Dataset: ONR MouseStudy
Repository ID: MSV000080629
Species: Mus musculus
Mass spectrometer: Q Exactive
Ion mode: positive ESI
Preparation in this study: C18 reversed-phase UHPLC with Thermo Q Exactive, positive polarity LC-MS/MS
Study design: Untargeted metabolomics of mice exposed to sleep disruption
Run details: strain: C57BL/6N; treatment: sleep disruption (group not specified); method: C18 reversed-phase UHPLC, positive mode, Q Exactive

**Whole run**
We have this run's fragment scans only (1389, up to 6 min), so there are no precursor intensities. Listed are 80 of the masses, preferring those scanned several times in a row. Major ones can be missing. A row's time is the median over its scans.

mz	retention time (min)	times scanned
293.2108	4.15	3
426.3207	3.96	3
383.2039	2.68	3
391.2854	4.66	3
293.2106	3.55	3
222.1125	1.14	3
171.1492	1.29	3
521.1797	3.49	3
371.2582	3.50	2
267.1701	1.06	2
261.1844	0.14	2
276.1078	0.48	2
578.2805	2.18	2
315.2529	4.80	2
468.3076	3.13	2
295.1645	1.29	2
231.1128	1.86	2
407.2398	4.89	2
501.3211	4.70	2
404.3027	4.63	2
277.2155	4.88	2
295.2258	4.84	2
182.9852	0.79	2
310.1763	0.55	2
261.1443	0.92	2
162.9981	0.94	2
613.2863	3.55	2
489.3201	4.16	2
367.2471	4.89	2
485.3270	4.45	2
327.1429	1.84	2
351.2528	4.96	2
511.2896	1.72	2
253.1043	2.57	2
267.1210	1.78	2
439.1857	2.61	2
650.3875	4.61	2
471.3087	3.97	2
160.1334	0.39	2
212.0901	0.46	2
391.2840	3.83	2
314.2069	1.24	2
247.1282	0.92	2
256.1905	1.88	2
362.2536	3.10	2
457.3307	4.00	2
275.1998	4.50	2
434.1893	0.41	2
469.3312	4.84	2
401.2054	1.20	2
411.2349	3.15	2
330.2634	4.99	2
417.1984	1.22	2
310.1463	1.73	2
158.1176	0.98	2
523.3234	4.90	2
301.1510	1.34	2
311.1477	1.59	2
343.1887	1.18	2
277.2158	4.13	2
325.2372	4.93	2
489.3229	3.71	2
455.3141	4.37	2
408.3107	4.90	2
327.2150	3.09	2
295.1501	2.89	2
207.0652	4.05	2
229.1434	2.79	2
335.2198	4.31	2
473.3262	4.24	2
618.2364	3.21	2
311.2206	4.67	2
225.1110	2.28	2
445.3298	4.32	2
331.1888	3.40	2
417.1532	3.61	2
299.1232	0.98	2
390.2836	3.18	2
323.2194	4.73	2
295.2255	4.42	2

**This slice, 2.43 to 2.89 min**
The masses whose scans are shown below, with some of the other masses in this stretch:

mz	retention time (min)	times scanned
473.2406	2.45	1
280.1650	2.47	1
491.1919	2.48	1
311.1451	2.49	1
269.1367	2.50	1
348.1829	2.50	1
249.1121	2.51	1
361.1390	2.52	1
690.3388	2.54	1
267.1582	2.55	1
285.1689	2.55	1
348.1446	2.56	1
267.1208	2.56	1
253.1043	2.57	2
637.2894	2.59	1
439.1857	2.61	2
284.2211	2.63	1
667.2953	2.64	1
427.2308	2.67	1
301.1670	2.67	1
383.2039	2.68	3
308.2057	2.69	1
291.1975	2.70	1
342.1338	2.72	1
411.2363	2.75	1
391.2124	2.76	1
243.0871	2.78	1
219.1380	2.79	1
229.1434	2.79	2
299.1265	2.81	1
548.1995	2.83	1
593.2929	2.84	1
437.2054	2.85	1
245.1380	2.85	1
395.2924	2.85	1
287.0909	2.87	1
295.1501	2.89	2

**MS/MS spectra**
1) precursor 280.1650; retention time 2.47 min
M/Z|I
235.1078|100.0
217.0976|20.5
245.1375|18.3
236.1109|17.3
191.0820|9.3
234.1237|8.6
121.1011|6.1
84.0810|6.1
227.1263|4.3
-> Tentative composition C14H22N3O3+.
Peak assignments:
- 235.1078 = C12H15N2O3+ (C2H7N lost)
- 234.1237 = C12H16N3O2+ (C2H6O lost)
- 217.0976 = C12H13N2O2+
- 191.0820 = C10H11N2O2+ (C4H11NO lost)
- 84.0810 = C5H10N+

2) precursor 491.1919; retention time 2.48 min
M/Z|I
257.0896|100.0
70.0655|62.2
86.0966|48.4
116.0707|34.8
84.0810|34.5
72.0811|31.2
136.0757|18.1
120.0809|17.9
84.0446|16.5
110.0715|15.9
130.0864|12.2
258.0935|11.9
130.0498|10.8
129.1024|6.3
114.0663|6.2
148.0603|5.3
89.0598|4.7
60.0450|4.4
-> Tentative composition C24H28N4NaO6+.
Peak assignments:
- 148.0603 = C5H10NO4+
- 136.0757 = C8H10NO+
- 130.0864 = C6H12NO2+
- 130.0498 = C5H8NO3+
- 129.1024 = C6H13N2O+
- 120.0809 = C8H10N+
- 116.0707 = C5H10NO2+
- 114.0663 = C4H8N3O+
- 110.0715 = C5H8N3+
- 86.0966 = C5H12N+
- 84.0810 = C5H10N+
- 84.0446 = C4H6NO+
- 72.0811 = C4H10N+
- 70.0655 = C4H8N+
- 60.0450 = C2H6NO+

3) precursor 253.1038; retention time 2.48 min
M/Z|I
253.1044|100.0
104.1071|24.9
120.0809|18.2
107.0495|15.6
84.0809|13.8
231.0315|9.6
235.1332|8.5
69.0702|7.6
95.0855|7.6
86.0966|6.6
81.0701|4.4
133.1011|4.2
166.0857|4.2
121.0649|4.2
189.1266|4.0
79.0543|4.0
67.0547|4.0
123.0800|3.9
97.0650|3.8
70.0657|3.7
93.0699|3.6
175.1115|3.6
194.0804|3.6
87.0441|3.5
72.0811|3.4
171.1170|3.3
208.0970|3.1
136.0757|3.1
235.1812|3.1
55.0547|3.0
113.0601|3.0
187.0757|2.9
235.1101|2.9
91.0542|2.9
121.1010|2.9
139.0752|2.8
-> Formula candidates: C8H17N2O7+, score 0.41; C9H21N2O2S2+, score 0.12. By mass alone: 113.0601 C6H9O2+, 97.0650 C6H9O+, 95.0855 C7H11+, 93.0699 C7H9+, 91.0542 C7H7+, 87.0441 C4H7O2+, 81.0701 C6H9+, 79.0543 C6H7+, 69.0702 C5H9+, 67.0547 C5H7+, 55.0547 C4H7+.

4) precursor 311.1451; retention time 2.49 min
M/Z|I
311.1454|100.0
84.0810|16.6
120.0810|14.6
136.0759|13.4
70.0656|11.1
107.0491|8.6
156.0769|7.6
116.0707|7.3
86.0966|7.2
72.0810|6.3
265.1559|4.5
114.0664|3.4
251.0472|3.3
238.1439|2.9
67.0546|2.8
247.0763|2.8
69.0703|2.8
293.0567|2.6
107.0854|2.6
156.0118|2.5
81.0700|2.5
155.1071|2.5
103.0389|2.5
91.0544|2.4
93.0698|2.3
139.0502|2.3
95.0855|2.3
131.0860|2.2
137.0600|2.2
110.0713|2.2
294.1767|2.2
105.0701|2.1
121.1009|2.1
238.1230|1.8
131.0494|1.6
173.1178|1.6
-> By mass alone: 173.1178 C9H17O3+, 155.1071 C9H15O2+, 131.0860 C10H11+, 116.0707 C5H10NO2+, 107.0854 C8H11+, 105.0701 C8H9+, 103.0389 C4H7O3+, 95.0855 C7H11+, 93.0698 C7H9+, 91.0544 C7H7+, 86.0966 C5H12N+, 84.0810 C5H10N+, 81.0700 C6H9+, 72.0810 C4H10N+, 70.0656 C4H8N+, 69.0703 C5H9+, 67.0546 C5H7+. Often a marker: 86.0966 (leucine or isoleucine immonium), 84.0810 (lysine or pipecolate immonium), 70.0656 (proline immonium); isomers are possible.

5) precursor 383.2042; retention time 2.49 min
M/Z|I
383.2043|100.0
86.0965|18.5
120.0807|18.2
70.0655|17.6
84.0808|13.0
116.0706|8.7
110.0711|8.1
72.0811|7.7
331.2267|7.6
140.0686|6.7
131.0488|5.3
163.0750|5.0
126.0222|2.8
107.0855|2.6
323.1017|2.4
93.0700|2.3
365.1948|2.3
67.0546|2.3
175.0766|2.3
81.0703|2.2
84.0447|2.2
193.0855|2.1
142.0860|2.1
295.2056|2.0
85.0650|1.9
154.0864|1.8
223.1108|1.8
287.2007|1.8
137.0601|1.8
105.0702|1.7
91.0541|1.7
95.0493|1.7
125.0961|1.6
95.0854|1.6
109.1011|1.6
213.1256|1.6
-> Formula candidates: C14H32N4O6P+, score 0.14. Precursor loses H2O to 365.1948. By mass alone: 120.0807 C8H10N+, 116.0706 C5H10NO2+, 109.1011 C8H13+, 107.0855 C8H11+, 105.0702 C8H9+, 95.0854 C7H11+, 93.0700 C7H9+, 91.0541 C7H7+, 86.0965 C5H12N+, 84.0808 C5H10N+, 84.0447 C4H6NO+, 81.0703 C6H9+, 72.0811 C4H10N+, 70.0655 C4H8N+, 67.0546 C5H7+. Often a marker: 120.0807 (phenylalanine immonium), 86.0965 (leucine or isoleucine immonium), 84.0808 (lysine or pipecolate immonium); isomers are possible.

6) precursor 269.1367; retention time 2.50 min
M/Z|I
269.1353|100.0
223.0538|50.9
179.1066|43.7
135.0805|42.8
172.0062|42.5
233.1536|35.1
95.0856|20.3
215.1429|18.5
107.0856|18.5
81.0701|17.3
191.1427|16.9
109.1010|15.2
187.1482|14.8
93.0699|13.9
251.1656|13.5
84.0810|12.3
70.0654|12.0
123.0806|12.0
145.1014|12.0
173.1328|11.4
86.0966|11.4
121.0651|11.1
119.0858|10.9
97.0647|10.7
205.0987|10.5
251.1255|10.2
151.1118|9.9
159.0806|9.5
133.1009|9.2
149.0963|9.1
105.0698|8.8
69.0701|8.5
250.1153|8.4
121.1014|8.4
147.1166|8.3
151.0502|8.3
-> Precursor loses H2O to 251.1255. By mass alone: 147.1166 C11H15+, 145.1014 C11H13+, 133.1009 C10H13+, 121.0651 C8H9O+, 119.0858 C9H11+, 109.1010 C8H13+, 107.0856 C8H11+, 105.0698 C8H9+, 95.0856 C7H11+, 93.0699 C7H9+, 86.0966 C5H12N+, 84.0810 C5H10N+, 81.0701 C6H9+, 70.0654 C4H8N+, 69.0701 C5H9+. Often a marker: 86.0966 (leucine or isoleucine immonium), 84.0810 (lysine or pipecolate immonium), 70.0654 (proline immonium); isomers are possible.

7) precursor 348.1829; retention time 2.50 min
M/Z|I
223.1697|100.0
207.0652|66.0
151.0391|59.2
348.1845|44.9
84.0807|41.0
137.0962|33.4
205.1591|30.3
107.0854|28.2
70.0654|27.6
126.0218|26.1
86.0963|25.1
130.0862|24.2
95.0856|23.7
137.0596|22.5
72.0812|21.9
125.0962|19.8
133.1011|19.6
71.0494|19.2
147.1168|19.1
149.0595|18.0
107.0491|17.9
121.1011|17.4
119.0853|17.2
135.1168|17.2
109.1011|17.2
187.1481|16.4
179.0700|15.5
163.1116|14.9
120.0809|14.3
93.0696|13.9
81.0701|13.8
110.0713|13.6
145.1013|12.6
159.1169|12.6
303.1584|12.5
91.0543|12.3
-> Ion C16H30NO5S+, likely [M+H]+ of C16H29NO5S; structure open.
Peak assignments:
- 348.1845 = C16H30NO5S+ (precursor)
- 223.1697 = C14H23O2+
- 205.1591 = C14H21O+
- 187.1481 = C14H19+
- 179.0700 = C10H11O3+
- 163.1116 = C11H15O+
- 159.1169 = C12H15+
- 151.0391 = C8H7O3+
- 149.0595 = C9H9O2+
- 147.1168 = C11H15+
- 145.1013 = C11H13+
- 137.0962 = C9H13O+
- 137.0596 = C8H9O2+
- 135.1168 = C10H15+
- 133.1011 = C10H13+
- 130.0862 = C6H12NO2+
- 126.0218 = C2H8NO3S+
- 125.0962 = C8H13O+
- 120.0809 = C8H10N+
- 119.0853 = C9H11+
- 109.1011 = C8H13+
- 107.0854 = C8H11+
- 107.0491 = C7H7O+
- 95.0856 = C7H11+
- 93.0696 = C7H9+
- 91.0543 = C7H7+
- 86.0963 = C5H12N+
- 84.0807 = C5H10N+
- 81.0701 = C6H9+
- 72.0812 = C4H10N+
- 71.0494 = C4H7O+
- 70.0654 = C4H8N+

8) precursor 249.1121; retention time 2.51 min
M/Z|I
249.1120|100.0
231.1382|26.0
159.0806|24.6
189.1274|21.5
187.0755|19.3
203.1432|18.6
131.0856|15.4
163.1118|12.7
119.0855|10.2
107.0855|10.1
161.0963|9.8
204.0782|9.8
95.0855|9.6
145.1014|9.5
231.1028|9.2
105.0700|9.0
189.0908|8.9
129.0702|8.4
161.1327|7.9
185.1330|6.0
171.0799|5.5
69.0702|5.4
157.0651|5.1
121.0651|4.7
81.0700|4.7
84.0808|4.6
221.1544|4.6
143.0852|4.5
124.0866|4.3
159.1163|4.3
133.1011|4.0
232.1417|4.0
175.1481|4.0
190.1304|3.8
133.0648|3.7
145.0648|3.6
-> Precursor loses H2O to 231.1028, C2H4O2 to 189.0908, C3H2O3 to 163.1118. By mass alone: 161.1327 C12H17+, 159.1163 C12H15+, 145.1014 C11H13+, 143.0852 C11H11+, 133.1011 C10H13+, 131.0856 C10H11+, 129.0702 C10H9+, 124.0866 C6H10N3+, 121.0651 C8H9O+, 119.0855 C9H11+, 107.0855 C8H11+, 105.0700 C8H9+, 95.0855 C7H11+, 84.0808 C5H10N+, 81.0700 C6H9+, 69.0702 C5H9+. Often a marker: 84.0808 (lysine or pipecolate immonium); isomers are possible.

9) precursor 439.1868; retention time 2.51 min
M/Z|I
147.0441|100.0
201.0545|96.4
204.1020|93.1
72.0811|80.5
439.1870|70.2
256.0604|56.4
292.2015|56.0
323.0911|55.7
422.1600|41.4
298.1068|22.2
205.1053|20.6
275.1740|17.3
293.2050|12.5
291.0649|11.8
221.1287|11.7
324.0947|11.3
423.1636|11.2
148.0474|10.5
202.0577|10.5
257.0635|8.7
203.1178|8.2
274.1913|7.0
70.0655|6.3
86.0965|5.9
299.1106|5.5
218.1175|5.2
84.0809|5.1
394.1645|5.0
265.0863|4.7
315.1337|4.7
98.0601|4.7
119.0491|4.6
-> Ion C24H27N2O6+, likely [M+H]+ of C24H26N2O6; structure open. A better scan would help confirm this.
Peak assignments:
- 439.1870 = C24H27N2O6+ (precursor)
- 422.1600 = C24H24NO6+ (NH3 lost)
- 394.1645 = C23H24NO5+ (CH3NO lost)
- 323.0911 = C19H15O5+
- 315.1337 = C17H19N2O4+
- 298.1068 = C17H16NO4+
- 291.0649 = C18H11O4+
- 275.1740 = C16H23N2O2+
- 265.0863 = C17H13O3+
- 256.0604 = C14H10NO4+
- 221.1287 = C12H17N2O2+
- 218.1175 = C13H16NO2+
- 204.1020 = C12H14NO2+
- 203.1178 = C12H15N2O+
- 201.0545 = C12H9O3+
- 147.0441 = C9H7O2+
- 119.0491 = C8H7O+
- 98.0601 = C5H8NO+
- 86.0965 = C5H12N+
- 84.0809 = C5H10N+
- 72.0811 = C4H10N+
- 70.0655 = C4H8N+

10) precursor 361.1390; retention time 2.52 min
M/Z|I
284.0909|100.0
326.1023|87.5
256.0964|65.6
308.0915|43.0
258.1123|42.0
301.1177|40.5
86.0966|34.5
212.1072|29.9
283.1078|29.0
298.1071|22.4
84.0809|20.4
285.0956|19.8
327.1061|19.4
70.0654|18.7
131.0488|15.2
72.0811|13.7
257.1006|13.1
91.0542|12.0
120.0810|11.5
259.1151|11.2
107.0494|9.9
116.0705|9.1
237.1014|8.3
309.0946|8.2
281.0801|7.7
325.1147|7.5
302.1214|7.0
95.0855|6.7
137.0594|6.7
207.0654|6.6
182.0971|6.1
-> Formula candidates: C18H21N2O6+, score 0.46. Precursor loses H2O + NH3 to 326.1023, C2H4O2 to 301.1177. By mass alone: 120.0810 C8H10N+, 116.0705 C5H10NO2+, 107.0494 C7H7O+, 95.0855 C7H11+, 91.0542 C7H7+, 86.0966 C5H12N+, 84.0809 C5H10N+, 72.0811 C4H10N+, 70.0654 C4H8N+. Often a marker: 86.0966 (leucine or isoleucine immonium), 84.0809 (lysine or pipecolate immonium), 70.0654 (proline immonium); isomers are possible.

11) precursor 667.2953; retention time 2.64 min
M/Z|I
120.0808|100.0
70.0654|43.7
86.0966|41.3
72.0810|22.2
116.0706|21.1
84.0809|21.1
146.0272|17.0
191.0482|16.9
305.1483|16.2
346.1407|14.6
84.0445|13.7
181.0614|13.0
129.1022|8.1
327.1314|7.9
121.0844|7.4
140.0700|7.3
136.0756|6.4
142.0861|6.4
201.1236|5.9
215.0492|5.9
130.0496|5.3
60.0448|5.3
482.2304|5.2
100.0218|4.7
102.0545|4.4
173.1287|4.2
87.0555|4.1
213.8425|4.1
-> Tentative composition C34H43N4O10+. A better scan would help confirm this.
Structure candidates for C34H42N4O10 [M+H]+, most likely first:
- Cc1c(C=O)[nH]c(Cc2[nH]c3c(c2C)C(=O)C(C(=O)O)C3c2[nH]c(CC3NC(=O)C(C(O)CO)C3C)c(C)c2CCC(=O)O)c1CCO (in silico) 7%
- COC(=O)C1C(=O)C2=C(C)C(CC3NC(=O)C(C)=C3CCO)=NC2C1c1[nH]c(CC2NC(=O)C(C(O)CO)=C2C)c(C)c1CCC(=O)O 3%
- other 90%
Peak assignments:
- 346.1407 = C17H20N3O5+
- 305.1483 = C16H21N2O4+
- 201.1236 = C9H17N2O3+
- 181.0614 = C8H9N2O3+
- 173.1287 = C8H17N2O2+
- 142.0861 = C7H12NO2+
- 140.0700 = C7H10NO2+
- 136.0756 = C8H10NO+
- 130.0496 = C5H8NO3+
- 129.1022 = C6H13N2O+
- 120.0808 = C8H10N+
- 116.0706 = C5H10NO2+
- 102.0545 = C4H8NO2+
- 87.0555 = C3H7N2O+
- 86.0966 = C5H12N+
- 84.0809 = C5H10N+
- 84.0445 = C4H6NO+
- 72.0810 = C4H10N+
- 70.0654 = C4H8N+
- 60.0448 = C2H6NO+

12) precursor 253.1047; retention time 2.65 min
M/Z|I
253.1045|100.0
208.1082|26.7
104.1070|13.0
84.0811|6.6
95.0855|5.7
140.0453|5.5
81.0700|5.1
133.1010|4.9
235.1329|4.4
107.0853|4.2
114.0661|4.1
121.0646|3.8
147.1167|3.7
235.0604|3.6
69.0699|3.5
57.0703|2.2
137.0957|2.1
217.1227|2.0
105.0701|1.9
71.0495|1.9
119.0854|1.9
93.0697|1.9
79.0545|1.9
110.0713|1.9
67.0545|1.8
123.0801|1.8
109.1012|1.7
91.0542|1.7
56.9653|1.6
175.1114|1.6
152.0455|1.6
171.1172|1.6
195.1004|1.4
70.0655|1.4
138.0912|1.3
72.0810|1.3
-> By mass alone: 109.1012 C8H13+, 107.0853 C8H11+, 104.1070 C5H14NO+, 95.0855 C7H11+, 93.0697 C7H9+, 91.0542 C7H7+, 84.0811 C5H10N+, 81.0700 C6H9+, 79.0545 C6H7+, 71.0495 C4H7O+, 70.0655 C4H8N+, 69.0699 C5H9+, 67.0545 C5H7+, 57.0703 C4H9+. Often a marker: 104.1070 (choline), 84.0811 (lysine or pipecolate immonium); isomers are possible.

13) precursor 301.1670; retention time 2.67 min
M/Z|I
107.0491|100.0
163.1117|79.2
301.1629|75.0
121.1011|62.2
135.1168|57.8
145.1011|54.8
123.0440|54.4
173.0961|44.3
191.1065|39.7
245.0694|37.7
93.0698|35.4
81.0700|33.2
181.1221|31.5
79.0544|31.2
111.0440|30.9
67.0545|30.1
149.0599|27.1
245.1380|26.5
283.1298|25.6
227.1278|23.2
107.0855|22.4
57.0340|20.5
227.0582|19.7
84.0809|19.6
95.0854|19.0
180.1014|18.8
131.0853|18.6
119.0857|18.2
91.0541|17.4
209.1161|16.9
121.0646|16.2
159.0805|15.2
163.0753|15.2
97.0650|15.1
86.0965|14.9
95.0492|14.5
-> By mass alone: 145.1011 C11H13+, 135.1168 C10H15+, 131.0853 C10H11+, 119.0857 C9H11+, 107.0855 C8H11+, 95.0854 C7H11+, 93.0698 C7H9+, 91.0541 C7H7+, 86.0965 C5H12N+, 84.0809 C5H10N+, 81.0700 C6H9+, 79.0544 C6H7+, 67.0545 C5H7+, 57.0340 C3H5O+. Often a marker: 91.0541 (benzyl or tropylium), 84.0809 (lysine or pipecolate immonium); isomers are possible.

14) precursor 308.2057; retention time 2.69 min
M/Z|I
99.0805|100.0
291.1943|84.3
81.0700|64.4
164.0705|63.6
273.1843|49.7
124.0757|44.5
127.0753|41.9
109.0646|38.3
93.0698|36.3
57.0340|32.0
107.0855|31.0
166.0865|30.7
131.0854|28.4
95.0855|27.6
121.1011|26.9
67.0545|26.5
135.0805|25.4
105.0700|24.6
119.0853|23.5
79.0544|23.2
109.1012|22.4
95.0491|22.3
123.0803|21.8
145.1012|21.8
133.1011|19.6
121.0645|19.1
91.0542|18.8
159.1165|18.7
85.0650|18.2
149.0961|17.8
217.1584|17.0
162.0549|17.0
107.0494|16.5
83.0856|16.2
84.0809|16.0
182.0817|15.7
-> By mass alone: 159.1165 C12H15+, 145.1012 C11H13+, 133.1011 C10H13+, 131.0854 C10H11+, 119.0853 C9H11+, 109.1012 C8H13+, 107.0855 C8H11+, 107.0494 C7H7O+, 105.0700 C8H9+, 95.0855 C7H11+, 93.0698 C7H9+, 91.0542 C7H7+, 85.0650 C5H9O+, 84.0809 C5H10N+, 83.0856 C6H11+, 81.0700 C6H9+, 79.0544 C6H7+, 67.0545 C5H7+, 57.0340 C3H5O+. Often a marker: 91.0542 (benzyl or tropylium), 84.0809 (lysine or pipecolate immonium); isomers are possible.

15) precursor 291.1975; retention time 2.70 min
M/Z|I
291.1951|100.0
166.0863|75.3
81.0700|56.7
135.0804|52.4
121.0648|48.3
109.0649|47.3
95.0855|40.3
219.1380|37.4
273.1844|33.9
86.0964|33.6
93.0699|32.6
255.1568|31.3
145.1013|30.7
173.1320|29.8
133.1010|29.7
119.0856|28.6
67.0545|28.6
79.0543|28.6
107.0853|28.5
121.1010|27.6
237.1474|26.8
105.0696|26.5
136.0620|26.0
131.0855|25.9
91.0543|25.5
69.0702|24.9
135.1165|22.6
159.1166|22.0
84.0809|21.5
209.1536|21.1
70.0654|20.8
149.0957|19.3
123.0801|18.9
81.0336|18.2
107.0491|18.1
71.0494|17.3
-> By mass alone: 145.1013 C11H13+, 119.0856 C9H11+, 93.0699 C7H9+, 91.0543 C7H7+, 86.0964 C5H12N+, 84.0809 C5H10N+, 81.0700 C6H9+, 79.0543 C6H7+, 71.0494 C4H7O+, 70.0654 C4H8N+, 69.0702 C5H9+, 67.0545 C5H7+. Often a marker: 91.0543 (benzyl or tropylium), 86.0964 (leucine or isoleucine immonium), 84.0809 (lysine or pipecolate immonium); isomers are possible.

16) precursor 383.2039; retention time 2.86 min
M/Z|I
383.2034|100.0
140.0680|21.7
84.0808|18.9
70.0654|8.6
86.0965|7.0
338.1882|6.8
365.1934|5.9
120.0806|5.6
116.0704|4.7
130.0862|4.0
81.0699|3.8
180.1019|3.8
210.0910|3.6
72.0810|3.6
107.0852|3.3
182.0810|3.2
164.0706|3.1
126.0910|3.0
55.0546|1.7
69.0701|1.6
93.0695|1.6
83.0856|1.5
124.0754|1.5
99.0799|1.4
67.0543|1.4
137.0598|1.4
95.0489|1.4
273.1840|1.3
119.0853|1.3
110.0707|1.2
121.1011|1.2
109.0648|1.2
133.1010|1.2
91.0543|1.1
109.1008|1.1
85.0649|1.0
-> Precursor loses H2O to 365.1934. By mass alone: 133.1010 C10H13+, 120.0806 C8H10N+, 119.0853 C9H11+, 116.0704 C5H10NO2+, 110.0707 C5H8N3+, 107.0852 C8H11+, 93.0695 C7H9+, 91.0543 C7H7+, 86.0965 C5H12N+, 84.0808 C5H10N+, 83.0856 C6H11+, 81.0699 C6H9+, 72.0810 C4H10N+, 70.0654 C4H8N+, 69.0701 C5H9+, 67.0543 C5H7+, 55.0546 C4H7+. Often a marker: 120.0806 (phenylalanine immonium), 86.0965 (leucine or isoleucine immonium), 84.0808 (lysine or pipecolate immonium); isomers are possible.

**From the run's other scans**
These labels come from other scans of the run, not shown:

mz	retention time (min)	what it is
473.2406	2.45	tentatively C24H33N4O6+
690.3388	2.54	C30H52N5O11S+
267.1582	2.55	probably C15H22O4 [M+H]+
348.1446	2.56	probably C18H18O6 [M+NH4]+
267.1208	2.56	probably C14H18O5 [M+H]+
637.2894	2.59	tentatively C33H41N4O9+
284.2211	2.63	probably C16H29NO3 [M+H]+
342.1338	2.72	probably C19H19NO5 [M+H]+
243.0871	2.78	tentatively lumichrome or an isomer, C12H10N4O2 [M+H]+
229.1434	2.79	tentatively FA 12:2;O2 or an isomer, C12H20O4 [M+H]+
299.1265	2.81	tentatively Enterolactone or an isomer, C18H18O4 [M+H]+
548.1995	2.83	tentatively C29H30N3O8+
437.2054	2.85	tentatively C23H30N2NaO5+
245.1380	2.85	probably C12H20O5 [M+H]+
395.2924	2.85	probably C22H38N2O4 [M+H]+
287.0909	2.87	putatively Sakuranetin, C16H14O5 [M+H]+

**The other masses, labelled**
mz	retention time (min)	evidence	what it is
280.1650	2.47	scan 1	tentatively C14H22N3O3+
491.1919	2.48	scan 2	tentatively C24H28N4NaO6+
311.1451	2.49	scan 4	unknown
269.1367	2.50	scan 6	unknown
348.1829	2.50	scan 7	probably C16H29NO5S [M+H]+
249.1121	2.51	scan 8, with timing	probably [M+H-H2O]+ of the molecule that gives 267.1208 (C14H18O5)
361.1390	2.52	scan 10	unknown
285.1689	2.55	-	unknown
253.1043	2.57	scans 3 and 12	unknown
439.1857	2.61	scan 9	probably C24H26N2O6 [M+H]+
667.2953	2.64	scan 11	tentatively C34H43N4O10+
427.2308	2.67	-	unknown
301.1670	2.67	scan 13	unknown
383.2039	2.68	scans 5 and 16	unknown
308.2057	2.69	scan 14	unknown
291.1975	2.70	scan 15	unknown
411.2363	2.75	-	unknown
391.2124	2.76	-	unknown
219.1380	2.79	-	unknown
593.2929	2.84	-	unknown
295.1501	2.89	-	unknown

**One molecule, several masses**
- At 2.56 min, 2 masses probably come from one molecule, C14H18O5: 267.1208 [M+H]+ and 249.1121 [M+H-H2O]+.